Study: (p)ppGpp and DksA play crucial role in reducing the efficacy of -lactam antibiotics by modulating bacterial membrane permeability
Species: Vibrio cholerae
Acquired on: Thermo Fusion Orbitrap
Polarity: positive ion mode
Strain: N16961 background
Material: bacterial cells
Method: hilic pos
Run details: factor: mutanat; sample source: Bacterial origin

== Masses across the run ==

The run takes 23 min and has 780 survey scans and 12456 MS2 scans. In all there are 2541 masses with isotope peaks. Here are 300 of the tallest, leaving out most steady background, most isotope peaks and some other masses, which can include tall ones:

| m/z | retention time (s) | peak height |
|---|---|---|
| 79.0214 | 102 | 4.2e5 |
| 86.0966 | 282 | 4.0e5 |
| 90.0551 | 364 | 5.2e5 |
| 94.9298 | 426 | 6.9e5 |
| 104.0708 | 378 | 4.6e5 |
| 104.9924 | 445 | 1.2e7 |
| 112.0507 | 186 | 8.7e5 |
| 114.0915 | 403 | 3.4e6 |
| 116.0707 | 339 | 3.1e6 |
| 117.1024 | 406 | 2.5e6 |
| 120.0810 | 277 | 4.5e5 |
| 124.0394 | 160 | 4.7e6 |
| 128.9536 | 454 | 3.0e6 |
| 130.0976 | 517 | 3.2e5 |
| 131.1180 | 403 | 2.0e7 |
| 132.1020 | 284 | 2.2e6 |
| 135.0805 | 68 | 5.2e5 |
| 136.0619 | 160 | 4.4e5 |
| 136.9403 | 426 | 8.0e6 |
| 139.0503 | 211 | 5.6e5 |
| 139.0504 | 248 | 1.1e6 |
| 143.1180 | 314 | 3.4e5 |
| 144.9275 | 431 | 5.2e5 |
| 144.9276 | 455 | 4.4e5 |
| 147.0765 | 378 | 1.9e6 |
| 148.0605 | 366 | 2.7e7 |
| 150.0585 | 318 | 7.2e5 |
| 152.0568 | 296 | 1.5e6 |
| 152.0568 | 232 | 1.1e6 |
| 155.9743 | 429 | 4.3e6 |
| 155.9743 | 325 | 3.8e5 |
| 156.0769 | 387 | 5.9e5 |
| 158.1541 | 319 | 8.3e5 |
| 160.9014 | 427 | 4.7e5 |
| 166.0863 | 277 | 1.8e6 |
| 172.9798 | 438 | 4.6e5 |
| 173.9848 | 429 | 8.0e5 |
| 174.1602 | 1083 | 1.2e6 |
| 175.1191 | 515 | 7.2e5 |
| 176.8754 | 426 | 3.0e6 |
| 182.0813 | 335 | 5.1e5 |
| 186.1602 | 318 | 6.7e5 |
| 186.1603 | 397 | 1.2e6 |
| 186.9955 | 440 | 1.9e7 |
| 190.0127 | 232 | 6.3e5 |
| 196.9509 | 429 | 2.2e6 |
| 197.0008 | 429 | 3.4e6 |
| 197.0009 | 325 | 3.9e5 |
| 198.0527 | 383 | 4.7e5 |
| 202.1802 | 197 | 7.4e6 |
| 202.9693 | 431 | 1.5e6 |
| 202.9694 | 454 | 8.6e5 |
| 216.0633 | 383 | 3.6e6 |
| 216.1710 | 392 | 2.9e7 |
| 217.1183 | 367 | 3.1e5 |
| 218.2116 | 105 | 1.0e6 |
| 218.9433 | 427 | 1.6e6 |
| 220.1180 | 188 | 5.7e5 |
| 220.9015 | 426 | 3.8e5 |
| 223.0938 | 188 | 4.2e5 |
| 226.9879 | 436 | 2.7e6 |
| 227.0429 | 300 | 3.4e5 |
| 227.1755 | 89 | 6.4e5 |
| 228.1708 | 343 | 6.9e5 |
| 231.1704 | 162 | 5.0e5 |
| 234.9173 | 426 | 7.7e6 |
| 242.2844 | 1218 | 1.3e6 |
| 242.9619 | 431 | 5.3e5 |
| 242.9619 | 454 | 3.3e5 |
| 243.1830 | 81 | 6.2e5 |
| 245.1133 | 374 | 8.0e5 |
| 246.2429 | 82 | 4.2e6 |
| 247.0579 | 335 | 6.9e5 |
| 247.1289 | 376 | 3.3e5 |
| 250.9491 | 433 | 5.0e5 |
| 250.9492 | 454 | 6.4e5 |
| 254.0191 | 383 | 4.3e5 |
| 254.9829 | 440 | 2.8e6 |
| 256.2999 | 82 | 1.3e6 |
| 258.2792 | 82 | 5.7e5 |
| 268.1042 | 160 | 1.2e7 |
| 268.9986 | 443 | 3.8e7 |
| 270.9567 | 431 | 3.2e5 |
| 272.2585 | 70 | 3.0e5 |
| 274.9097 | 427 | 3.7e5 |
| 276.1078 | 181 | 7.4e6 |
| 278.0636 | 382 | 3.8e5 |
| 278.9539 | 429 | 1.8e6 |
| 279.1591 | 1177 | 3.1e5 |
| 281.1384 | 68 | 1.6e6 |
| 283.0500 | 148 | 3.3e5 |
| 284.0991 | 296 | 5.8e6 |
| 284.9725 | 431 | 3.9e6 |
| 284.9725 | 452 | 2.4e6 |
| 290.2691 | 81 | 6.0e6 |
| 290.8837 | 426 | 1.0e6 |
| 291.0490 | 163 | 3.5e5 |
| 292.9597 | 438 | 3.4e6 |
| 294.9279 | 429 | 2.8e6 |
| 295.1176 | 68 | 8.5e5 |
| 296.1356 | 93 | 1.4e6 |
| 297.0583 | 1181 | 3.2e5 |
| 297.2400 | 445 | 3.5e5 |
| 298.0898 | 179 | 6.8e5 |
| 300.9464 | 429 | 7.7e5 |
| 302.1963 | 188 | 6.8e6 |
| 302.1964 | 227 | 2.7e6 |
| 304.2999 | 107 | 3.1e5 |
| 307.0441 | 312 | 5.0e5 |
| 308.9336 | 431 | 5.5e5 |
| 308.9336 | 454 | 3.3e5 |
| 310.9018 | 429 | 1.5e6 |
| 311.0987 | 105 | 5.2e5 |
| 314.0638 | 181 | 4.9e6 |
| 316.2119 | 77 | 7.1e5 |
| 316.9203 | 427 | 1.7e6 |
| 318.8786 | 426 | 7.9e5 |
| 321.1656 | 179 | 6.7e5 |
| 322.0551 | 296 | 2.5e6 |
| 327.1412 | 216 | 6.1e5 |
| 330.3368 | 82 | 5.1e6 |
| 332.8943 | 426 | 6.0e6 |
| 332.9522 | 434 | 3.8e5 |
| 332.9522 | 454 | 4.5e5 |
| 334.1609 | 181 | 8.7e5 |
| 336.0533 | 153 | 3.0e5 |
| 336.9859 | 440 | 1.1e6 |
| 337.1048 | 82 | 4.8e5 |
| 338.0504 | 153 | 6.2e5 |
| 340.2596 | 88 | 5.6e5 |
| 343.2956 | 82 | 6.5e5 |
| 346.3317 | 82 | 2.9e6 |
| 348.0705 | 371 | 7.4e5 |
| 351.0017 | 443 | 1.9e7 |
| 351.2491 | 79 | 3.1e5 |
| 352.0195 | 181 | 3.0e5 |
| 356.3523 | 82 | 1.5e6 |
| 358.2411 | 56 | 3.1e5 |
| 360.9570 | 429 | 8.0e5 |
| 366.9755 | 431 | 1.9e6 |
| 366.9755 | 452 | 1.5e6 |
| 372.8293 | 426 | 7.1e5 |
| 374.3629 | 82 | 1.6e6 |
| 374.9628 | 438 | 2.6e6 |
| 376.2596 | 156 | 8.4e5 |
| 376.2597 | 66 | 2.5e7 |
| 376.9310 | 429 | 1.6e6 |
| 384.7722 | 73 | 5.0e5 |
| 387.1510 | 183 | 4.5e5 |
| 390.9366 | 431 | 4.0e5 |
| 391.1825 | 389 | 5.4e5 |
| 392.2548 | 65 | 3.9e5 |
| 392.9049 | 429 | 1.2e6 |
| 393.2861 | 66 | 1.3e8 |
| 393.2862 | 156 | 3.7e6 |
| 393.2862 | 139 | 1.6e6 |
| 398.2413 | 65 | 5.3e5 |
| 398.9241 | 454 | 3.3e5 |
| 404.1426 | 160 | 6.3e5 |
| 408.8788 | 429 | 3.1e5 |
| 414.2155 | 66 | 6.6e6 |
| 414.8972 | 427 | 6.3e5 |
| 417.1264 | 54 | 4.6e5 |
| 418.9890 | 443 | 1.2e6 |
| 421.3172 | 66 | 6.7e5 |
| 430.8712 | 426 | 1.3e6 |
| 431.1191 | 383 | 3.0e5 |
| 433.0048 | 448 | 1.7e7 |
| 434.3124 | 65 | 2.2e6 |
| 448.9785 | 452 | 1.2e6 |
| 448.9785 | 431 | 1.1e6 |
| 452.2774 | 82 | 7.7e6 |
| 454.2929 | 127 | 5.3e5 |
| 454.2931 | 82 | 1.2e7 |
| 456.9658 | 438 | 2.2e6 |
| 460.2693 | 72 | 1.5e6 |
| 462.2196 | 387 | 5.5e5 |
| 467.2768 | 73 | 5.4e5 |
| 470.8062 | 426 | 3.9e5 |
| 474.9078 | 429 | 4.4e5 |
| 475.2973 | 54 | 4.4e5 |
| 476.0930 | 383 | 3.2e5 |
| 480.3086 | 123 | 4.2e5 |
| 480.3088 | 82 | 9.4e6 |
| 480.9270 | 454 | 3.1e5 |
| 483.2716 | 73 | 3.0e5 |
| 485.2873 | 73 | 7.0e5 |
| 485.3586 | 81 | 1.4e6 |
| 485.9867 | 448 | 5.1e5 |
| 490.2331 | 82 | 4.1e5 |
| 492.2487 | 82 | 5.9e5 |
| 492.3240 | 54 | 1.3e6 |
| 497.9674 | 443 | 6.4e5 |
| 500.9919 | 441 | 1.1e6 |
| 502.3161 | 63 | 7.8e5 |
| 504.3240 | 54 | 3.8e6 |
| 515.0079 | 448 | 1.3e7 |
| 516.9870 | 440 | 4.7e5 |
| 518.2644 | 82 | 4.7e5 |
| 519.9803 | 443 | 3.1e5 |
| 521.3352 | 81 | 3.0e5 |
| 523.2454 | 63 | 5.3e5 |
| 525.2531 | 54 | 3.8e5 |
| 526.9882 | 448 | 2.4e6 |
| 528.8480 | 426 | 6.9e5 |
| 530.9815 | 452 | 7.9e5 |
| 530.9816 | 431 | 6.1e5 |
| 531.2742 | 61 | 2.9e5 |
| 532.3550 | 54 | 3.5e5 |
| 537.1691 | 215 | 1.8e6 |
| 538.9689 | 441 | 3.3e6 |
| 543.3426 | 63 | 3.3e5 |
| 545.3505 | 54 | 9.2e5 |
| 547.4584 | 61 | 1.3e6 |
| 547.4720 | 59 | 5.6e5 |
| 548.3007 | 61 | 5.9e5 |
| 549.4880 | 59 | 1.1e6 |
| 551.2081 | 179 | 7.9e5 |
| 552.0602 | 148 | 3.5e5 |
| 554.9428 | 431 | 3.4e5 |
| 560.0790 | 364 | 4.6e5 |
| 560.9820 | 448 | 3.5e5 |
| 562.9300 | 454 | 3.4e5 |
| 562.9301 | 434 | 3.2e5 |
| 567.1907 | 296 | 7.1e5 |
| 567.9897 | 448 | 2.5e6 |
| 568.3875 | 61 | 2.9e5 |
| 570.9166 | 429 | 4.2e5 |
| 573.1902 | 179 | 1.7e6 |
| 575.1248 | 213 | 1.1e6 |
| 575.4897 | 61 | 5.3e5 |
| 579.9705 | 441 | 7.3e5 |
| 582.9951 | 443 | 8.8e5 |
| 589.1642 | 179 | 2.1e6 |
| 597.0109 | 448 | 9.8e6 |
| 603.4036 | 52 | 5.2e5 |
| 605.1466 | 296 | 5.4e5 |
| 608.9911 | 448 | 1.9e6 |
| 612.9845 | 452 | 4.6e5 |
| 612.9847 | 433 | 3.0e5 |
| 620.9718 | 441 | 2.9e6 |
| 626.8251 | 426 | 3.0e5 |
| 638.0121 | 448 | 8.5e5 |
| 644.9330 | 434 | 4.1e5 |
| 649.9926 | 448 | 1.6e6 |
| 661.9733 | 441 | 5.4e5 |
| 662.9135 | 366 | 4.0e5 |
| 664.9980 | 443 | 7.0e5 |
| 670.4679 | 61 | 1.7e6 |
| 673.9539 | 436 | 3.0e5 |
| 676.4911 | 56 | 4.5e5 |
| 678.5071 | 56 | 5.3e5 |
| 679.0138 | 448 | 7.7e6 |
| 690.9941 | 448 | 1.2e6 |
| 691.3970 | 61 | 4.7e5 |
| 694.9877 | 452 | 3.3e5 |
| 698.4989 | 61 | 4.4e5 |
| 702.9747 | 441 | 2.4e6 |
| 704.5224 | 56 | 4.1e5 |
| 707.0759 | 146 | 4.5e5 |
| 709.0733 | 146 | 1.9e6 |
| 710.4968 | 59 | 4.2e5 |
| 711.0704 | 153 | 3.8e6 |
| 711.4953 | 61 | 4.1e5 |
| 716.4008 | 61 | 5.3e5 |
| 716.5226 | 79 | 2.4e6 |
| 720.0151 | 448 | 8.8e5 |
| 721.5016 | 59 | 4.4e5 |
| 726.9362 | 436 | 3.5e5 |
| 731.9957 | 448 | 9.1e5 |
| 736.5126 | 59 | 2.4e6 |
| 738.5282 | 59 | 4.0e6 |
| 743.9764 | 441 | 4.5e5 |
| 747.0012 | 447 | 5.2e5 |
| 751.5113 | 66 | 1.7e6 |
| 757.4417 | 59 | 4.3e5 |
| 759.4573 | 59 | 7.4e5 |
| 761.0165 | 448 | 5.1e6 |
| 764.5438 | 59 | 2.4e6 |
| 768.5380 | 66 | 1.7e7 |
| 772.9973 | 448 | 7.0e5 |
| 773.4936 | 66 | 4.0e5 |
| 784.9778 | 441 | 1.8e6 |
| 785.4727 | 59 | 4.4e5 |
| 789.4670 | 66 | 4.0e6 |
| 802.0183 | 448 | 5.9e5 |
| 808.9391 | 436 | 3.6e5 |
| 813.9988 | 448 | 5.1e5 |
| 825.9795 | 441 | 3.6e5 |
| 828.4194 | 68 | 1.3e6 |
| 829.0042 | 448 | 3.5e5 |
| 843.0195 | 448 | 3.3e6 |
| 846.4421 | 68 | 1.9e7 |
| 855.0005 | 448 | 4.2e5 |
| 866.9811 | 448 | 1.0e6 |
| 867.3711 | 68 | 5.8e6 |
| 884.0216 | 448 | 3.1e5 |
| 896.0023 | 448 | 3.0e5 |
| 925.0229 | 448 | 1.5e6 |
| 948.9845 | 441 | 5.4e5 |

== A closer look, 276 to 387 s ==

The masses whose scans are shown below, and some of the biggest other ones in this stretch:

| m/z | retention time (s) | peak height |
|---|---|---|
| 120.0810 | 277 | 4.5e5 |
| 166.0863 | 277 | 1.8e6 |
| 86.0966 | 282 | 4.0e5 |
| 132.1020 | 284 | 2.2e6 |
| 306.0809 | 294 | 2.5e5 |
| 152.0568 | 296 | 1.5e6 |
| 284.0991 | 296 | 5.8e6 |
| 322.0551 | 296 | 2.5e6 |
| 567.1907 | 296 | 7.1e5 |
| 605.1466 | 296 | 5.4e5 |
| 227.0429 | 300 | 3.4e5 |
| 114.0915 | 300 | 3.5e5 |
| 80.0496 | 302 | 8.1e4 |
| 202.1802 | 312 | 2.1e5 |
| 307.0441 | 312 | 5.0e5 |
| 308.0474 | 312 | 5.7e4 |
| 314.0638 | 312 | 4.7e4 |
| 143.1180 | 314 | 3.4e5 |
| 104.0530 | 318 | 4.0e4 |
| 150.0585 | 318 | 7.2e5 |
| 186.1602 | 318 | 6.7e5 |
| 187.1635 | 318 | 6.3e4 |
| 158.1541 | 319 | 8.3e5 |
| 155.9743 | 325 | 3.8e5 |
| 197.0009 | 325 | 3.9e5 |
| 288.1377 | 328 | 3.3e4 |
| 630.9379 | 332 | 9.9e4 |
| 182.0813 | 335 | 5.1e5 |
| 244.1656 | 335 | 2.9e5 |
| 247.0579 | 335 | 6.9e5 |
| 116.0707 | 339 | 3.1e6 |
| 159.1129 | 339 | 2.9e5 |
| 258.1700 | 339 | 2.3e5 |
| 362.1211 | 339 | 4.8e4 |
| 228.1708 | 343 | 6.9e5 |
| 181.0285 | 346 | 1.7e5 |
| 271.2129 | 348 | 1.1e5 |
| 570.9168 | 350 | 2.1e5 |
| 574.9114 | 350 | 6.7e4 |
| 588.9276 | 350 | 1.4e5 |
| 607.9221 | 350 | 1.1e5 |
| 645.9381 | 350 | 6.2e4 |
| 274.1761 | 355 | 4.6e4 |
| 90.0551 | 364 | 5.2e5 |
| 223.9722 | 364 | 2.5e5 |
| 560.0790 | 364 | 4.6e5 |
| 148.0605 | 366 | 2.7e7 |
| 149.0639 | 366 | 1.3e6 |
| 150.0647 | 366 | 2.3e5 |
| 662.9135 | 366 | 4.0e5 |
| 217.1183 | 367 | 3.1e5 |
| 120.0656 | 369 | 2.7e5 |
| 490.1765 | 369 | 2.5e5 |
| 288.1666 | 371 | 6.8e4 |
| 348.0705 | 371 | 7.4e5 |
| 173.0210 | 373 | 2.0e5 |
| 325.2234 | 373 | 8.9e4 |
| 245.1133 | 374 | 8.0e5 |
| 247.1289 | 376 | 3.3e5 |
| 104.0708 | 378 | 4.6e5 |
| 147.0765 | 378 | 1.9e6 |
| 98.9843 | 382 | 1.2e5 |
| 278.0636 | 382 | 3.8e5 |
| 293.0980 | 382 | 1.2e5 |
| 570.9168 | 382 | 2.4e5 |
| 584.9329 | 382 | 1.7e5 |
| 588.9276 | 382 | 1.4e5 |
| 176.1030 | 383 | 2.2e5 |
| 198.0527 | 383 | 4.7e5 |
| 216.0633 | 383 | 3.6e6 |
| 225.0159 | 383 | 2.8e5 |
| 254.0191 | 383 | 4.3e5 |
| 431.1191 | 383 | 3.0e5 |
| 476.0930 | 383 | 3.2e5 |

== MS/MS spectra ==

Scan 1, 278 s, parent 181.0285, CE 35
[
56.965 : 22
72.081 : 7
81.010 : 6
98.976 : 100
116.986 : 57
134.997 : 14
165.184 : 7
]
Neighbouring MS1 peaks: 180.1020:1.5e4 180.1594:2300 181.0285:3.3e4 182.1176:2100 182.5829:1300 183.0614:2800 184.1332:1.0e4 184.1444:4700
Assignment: Likely inorganic or metal-containing ion.

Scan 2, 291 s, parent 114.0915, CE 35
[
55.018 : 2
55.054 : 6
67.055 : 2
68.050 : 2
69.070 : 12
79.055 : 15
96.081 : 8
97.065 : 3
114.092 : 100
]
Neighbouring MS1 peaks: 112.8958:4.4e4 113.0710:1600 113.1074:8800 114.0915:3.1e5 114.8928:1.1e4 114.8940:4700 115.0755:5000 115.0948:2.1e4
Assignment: Ion formula C6H12NO+; adduct and structure open.
Peak formulas, by exact mass:
- 55.018 C3H3O+ (C3H9N lost)
- 55.054 C4H7+ (C2H5NO lost)
- 67.055 C5H7+ (CH5NO lost)
- 68.050 C4H6N+ (C2H6O lost)
- 69.070 C5H9+ (CH3NO lost)
- 79.055 C6H7+ (H2O + NH3 lost)
- 96.081 C6H10N+ (H2O lost)
- 97.065 C6H9O+ (NH3 lost)
- 114.092 C6H12NO+ precursor

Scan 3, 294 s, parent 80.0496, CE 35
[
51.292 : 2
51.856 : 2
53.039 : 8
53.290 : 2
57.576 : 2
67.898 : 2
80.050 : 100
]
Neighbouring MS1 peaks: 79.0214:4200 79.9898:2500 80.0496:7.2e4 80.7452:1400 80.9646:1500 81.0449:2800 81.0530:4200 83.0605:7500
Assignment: Ion formula C5H6N+; adduct and structure open. A better scan would help confirm this.

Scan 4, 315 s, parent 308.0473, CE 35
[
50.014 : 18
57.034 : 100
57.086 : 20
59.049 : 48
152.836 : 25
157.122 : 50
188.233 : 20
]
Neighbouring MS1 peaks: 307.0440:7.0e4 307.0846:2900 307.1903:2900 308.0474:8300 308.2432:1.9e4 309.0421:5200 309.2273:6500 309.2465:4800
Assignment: Unassigned. The spectrum may be mixed.

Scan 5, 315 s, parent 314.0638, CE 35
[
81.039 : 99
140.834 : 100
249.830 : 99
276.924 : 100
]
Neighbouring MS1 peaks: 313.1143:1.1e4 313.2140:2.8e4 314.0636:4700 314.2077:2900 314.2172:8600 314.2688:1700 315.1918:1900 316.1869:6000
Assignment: Tentative composition C11H17KNO7+. This ion alone may not settle the call. Much of the strong signal is not assigned to this ion. The spectrum may be mixed.

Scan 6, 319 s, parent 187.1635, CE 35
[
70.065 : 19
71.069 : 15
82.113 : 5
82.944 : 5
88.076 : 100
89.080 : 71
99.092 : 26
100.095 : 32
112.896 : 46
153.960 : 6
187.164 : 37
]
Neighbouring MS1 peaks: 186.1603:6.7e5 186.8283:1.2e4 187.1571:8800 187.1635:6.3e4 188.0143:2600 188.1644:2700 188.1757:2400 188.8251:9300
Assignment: Tentative composition C9H20N3O+. What was isolated is the M+1 isotope of that ion.

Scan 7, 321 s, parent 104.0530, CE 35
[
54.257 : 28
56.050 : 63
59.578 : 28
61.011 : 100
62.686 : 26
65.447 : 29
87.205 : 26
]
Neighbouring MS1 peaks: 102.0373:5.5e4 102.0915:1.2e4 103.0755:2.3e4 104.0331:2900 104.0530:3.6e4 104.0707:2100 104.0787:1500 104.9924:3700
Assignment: Likely formula C4H9NS ([M+H]+, ion C4H10NS+).
Possible structures for C4H9NS [M+H]+ (probability):
- CSCCC=N (in silico): 17%
- 1-(methylsulfanylmethyl)aziridine, CSCN1CC1: 10%
- N-(methylsulfanylmethyl)ethenamine, C=CNCSC: 5%
- other: 68%
Peak formulas, by exact mass:
- 56.050 C3H6N+ (CH4S lost)
- 61.011 C2H5S+ (C2H5N lost)

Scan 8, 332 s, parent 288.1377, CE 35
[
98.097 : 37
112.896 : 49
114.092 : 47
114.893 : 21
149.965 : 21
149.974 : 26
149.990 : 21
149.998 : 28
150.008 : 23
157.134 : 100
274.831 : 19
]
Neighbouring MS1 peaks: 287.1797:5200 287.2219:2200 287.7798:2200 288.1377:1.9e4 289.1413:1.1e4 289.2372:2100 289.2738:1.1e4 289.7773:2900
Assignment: Unknown.

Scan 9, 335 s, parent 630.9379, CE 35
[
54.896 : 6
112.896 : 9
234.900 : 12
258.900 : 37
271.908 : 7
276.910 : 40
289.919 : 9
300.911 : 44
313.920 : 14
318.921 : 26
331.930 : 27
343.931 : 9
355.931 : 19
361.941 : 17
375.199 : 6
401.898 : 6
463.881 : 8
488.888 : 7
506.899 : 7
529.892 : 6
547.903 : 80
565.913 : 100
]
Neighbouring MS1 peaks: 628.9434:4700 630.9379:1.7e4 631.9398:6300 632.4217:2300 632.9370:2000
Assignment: Likely inorganic or metal-containing ion.

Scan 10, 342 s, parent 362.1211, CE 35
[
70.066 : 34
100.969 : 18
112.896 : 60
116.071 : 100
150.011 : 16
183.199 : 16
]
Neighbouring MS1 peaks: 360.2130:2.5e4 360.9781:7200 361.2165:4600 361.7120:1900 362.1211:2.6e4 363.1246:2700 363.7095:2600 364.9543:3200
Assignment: Unknown.

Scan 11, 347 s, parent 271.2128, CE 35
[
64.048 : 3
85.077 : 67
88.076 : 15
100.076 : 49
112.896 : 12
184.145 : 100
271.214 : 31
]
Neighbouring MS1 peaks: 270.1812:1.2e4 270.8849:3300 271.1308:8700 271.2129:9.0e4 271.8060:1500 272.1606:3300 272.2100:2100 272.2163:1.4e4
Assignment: Tentative formulas, best first: C13H27N4O2+, score 0.82. If right, neutral C13H26N4O2, [M+H]+. Under C13H27N4O2+: assigned product ions: 184.145 C9H18N3O+, 100.076 C5H10NO+, 88.076 C4H10NO+, 85.077 C4H9N2+.

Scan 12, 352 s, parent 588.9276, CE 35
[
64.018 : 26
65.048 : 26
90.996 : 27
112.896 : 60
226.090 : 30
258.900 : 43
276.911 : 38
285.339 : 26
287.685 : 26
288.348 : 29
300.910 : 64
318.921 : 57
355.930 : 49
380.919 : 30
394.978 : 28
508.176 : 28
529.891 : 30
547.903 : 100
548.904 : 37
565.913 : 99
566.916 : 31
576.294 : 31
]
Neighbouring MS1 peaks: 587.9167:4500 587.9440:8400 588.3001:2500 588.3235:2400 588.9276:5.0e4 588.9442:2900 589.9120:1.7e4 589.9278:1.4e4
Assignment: Likely inorganic or metal-containing ion.

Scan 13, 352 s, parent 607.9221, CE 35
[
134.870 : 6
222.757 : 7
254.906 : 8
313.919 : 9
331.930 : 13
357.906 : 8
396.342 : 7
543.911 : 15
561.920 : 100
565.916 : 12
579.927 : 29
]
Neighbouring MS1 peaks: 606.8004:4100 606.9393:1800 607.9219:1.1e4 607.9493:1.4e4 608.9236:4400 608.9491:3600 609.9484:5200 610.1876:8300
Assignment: Likely inorganic or metal-containing ion. The spectrum may be mixed.

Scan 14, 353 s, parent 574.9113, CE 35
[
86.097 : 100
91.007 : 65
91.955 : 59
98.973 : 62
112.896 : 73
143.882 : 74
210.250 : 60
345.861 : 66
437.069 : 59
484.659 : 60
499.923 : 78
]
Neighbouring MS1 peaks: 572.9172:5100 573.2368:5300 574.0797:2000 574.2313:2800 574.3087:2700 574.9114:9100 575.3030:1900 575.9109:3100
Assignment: Likely inorganic or metal-containing ion.

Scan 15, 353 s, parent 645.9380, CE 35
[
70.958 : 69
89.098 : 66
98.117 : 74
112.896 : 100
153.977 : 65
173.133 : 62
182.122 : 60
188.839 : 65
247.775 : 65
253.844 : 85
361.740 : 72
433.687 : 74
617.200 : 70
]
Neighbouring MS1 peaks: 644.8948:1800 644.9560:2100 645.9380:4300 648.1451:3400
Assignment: Likely inorganic or metal-containing ion.

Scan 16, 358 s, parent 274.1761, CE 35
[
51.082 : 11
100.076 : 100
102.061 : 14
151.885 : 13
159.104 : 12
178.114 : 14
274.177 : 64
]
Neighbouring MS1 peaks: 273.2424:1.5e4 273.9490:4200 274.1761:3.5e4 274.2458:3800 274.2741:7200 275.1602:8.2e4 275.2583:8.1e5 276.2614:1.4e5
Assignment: Tentative formulas, best first: C12H24N3O4+, score 0.12.

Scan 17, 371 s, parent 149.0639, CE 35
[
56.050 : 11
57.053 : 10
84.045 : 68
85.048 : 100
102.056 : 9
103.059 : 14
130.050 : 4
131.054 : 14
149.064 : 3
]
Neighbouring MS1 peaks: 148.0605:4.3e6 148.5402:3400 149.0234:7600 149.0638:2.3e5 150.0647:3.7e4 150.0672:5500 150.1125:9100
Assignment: Ion formula C5H10NO4+; adduct and structure open. What was isolated is the M+1 isotope of that ion.

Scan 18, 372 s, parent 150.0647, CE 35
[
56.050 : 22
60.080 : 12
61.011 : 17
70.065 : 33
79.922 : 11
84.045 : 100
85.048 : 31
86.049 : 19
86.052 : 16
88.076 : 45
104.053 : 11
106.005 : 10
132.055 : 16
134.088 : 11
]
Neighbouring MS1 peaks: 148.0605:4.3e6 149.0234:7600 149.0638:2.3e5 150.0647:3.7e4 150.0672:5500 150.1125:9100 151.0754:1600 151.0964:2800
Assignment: Losses from the precursor: H2O to 132.055, CH2O2 + H2O to 86.049.

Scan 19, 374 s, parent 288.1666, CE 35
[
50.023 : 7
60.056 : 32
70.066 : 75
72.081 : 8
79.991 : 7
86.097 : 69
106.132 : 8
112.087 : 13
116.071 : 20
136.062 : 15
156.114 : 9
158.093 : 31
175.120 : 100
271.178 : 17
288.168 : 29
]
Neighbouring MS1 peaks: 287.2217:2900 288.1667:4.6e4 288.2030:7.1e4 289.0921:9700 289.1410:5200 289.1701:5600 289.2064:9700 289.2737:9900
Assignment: Tentative composition C11H22N5O4+. The spectrum may be mixed.
Possible structures for C11H21N5O4 [M+H]+ (probability):
- Arginylhydroxyproline, N=C(N)NCCCC(N)C(=O)N1CC(O)CC1C(=O)O: 12%
- other: 88%
Peak formulas, by exact mass:
- 70.066 C4H8N+
- 72.081 C4H10N+
- 86.097 C5H12N+
- 112.087 C5H10N3+ (C6H12N2O4 lost)
- 116.071 C5H10NO2+ (C6H12N4O2 lost)
- 136.062 C5H6N5+
- 156.114 C7H14N3O+ (C4H8N2O3 lost)
- 158.093 C6H12N3O2+ (C5H10N2O2 lost)
- 175.120 C6H15N4O2+ (C5H7NO2 lost)
- 288.168 C11H22N5O4+ precursor

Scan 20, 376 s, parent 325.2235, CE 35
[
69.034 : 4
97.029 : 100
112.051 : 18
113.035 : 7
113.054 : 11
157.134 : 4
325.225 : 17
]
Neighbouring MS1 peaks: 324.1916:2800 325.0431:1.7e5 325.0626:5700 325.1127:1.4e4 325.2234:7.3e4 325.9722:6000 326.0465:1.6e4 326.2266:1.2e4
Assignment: Tentative formulas, best first: C16H29N4O3+, score 0.88. If right, neutral C16H28N4O3, [M+H]+. Under C16H29N4O3+: fragments: 113.035 C4H5N2O2+, 112.051 C4H6N3O+, 97.029 C5H5O2+, 69.034 C4H5O+. The spectrum may be mixed.

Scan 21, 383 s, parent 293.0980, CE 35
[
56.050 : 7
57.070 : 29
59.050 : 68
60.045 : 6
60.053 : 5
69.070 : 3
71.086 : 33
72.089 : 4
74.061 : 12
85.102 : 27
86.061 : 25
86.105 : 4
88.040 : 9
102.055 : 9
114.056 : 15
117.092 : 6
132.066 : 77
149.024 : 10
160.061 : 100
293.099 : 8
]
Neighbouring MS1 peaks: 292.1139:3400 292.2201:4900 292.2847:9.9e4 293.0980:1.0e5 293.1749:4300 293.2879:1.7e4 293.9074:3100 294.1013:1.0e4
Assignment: Likely EDTA, O=C(O)CN(CCN(CC(=O)O)CC(=O)O)CC(=O)O (C10H16N2O8, [M+H]+). Likely class: Carboxylic acids and derivatives.
Possible structures for C10H16N2O8 [M+H]+ (probability):
- EDTA, O=C(O)CN(CCN(CC(=O)O)CC(=O)O)CC(=O)O: 71%
- O=CC(O)N(CCN(CC(=O)O)CC(=O)O)CC(=O)O: 5%
- O=COCN(CCN(COC=O)CC(=O)O)CC(=O)O: 4%
- C=COON(CCN(CC(=O)O)CC(=O)O)OOC=C: 3%
- other: 17%
Peak formulas, by exact mass:
- 56.050 C3H6N+
- 57.070 C4H9+
- 59.050 C3H7O+
- 60.045 C2H6NO+
- 71.086 C5H11+
- 74.061 C3H8NO+
- 85.102 C6H13+
- 86.061 C4H8NO+
- 88.040 C3H6NO2+
- 102.055 C4H8NO2+ (C6H9NO6 lost)
- 114.056 C5H8NO2+ (C5H9NO6 lost)
- 117.092 C6H13O2+ (C4H4N2O6 lost)
- 132.066 C5H10NO3+ (C5H7NO5 lost)
- 149.024 C8H5O3+
- 160.061 C6H10NO4+ (*CCN(CC(=O)O)CC(=O)O)
- 293.099 C10H17N2O8+ precursor

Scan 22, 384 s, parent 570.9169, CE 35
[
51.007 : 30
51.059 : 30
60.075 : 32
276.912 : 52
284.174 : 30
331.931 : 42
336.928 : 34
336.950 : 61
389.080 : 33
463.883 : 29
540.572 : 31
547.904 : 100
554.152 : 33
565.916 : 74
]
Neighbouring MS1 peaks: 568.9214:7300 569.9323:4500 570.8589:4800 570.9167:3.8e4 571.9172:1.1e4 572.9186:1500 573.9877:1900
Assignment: Likely inorganic or metal-containing ion.

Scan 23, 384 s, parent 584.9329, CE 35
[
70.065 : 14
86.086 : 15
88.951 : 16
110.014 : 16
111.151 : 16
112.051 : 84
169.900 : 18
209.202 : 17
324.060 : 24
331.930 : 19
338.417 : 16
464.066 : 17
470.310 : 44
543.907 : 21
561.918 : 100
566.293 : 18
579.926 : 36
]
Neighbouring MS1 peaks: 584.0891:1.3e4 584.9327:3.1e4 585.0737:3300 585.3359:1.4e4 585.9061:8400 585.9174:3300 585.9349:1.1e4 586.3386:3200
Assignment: Not annotated.

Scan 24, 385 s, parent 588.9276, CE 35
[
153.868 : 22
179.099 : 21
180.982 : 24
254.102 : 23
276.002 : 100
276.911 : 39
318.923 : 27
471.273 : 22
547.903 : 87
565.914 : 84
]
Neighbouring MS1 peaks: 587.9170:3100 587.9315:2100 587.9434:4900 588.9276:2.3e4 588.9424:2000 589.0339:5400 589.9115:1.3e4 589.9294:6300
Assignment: Likely inorganic or metal-containing ion.

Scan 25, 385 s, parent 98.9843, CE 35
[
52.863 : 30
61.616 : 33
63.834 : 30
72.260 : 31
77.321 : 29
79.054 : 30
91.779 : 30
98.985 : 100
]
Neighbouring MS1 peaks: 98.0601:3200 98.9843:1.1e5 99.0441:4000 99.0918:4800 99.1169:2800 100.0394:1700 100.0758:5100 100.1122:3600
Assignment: Ion formula H4O4P+; adduct and structure open. May be an in-source fragment. Much of the strong signal is not assigned to this ion.

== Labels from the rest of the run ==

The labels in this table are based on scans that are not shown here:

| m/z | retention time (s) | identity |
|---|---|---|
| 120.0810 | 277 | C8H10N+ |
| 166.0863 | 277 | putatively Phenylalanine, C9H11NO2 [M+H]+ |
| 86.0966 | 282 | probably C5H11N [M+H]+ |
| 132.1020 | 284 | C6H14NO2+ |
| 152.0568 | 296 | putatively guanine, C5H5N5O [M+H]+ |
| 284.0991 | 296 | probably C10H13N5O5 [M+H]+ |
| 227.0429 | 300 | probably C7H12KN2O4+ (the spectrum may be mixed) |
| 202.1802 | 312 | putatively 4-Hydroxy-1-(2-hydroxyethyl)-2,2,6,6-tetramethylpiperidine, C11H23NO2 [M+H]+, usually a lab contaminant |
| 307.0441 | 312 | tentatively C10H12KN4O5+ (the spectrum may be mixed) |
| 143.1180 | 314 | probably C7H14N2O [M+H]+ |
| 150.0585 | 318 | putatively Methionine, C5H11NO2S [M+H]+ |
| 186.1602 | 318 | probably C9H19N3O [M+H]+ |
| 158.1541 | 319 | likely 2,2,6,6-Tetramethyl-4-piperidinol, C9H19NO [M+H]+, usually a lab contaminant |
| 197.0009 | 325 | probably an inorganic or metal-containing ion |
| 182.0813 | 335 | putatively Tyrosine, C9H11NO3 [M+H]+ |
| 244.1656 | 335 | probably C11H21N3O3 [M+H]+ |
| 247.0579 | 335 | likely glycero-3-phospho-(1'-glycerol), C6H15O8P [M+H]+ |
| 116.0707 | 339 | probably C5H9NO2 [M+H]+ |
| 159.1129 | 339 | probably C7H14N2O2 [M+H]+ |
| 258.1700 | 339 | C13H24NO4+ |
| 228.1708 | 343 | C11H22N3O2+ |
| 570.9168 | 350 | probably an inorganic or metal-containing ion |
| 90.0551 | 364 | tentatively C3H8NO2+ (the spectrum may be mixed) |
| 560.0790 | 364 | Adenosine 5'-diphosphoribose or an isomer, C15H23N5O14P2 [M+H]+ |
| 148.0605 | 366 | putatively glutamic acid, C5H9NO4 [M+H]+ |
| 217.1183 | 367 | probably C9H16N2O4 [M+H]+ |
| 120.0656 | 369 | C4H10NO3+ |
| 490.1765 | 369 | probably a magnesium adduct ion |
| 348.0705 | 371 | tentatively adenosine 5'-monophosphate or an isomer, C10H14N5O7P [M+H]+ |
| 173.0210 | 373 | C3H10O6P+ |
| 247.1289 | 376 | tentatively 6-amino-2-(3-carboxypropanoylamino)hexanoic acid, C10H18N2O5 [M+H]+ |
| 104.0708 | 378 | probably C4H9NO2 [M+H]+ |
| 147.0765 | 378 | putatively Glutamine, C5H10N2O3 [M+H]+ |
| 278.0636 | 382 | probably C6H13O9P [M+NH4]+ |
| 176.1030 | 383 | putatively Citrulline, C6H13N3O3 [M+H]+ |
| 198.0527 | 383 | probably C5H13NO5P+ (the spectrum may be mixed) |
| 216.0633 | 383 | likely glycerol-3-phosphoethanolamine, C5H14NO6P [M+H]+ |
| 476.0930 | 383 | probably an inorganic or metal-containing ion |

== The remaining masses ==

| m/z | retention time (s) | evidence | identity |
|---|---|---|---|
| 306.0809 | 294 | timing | probably [M+Na]+ of the molecule that gives 284.0991 (C10H13N5O5) |
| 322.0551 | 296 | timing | probably [M+K]+ of the molecule that gives 284.0991 (C10H13N5O5) |
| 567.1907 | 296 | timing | probably [2M+H]+ of the molecule that gives 284.0991 (C10H13N5O5) |
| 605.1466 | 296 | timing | probably [2M+K]+ of the molecule that gives 284.0991 (C10H13N5O5) |
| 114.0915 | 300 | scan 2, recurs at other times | C6H12NO+ (perhaps background, or a peak's tail) |
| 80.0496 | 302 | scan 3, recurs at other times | probably C5H6N+ (perhaps background, or a peak's tail) |
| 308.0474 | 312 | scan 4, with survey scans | probably an isotope peak of 307.0441 |
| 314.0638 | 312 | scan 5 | tentatively C11H17KNO7+ (the spectrum may be mixed) |
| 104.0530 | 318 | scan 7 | probably C4H9NS [M+H]+ |
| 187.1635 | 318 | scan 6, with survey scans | probably an isotope peak of 186.1602 |
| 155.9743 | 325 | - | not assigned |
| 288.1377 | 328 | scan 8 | not assigned |
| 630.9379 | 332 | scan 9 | probably an inorganic or metal-containing ion |
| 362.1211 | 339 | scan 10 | not assigned |
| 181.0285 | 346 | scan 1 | probably an inorganic or metal-containing ion |
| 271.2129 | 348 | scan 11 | not assigned |
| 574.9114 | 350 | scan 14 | probably an inorganic or metal-containing ion |
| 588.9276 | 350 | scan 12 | probably an inorganic or metal-containing ion |
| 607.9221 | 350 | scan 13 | probably an inorganic or metal-containing ion |
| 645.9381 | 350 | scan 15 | probably an inorganic or metal-containing ion |
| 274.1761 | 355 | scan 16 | not assigned |
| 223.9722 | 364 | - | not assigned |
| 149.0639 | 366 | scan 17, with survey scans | probably an isotope peak of 148.0605 |
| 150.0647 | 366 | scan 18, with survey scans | probably an isotope peak of 148.0605 |
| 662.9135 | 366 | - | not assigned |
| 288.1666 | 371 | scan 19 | tentatively C11H22N5O4+ (the spectrum may be mixed) |
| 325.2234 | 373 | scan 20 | not assigned |
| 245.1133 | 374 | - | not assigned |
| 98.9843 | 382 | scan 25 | probably H4O4P+ (the spectrum may be mixed) |
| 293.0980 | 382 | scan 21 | likely EDTA, C10H16N2O8 [M+H]+, usually a lab contaminant |
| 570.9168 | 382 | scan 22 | probably an inorganic or metal-containing ion |
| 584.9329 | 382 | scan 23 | not assigned |
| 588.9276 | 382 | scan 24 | probably an inorganic or metal-containing ion |
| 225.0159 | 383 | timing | probably [M+H-2H2O]+ of the molecule that gives 278.0636 (C6H13O9P) |
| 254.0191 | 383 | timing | probably [M+K]+ of the molecule that gives 216.0633 (likely glycerol-3-phosphoethanolamine) |
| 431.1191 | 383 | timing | probably [2M+H]+ of the molecule that gives 216.0633 (likely glycerol-3-phosphoethanolamine) |

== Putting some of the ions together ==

- At 296 s, 5 masses probably come from one molecule, C10H13N5O5: 284.0991 [M+H]+, 306.0809 [M+Na]+, 322.0551 [M+K]+, 567.1907 [2M+H]+ and 605.1466 [2M+K]+.
- At 382 s, 2 masses probably come from one molecule, C6H13O9P: 278.0636 [M+NH4]+ and 225.0159 [M+H-2H2O]+.
- At 383 s, 3 masses probably come from one molecule, likely glycerol-3-phosphoethanolamine (C5H14NO6P): 216.0633 [M+H]+, 254.0191 [M+K]+ and 431.1191 [2M+H]+.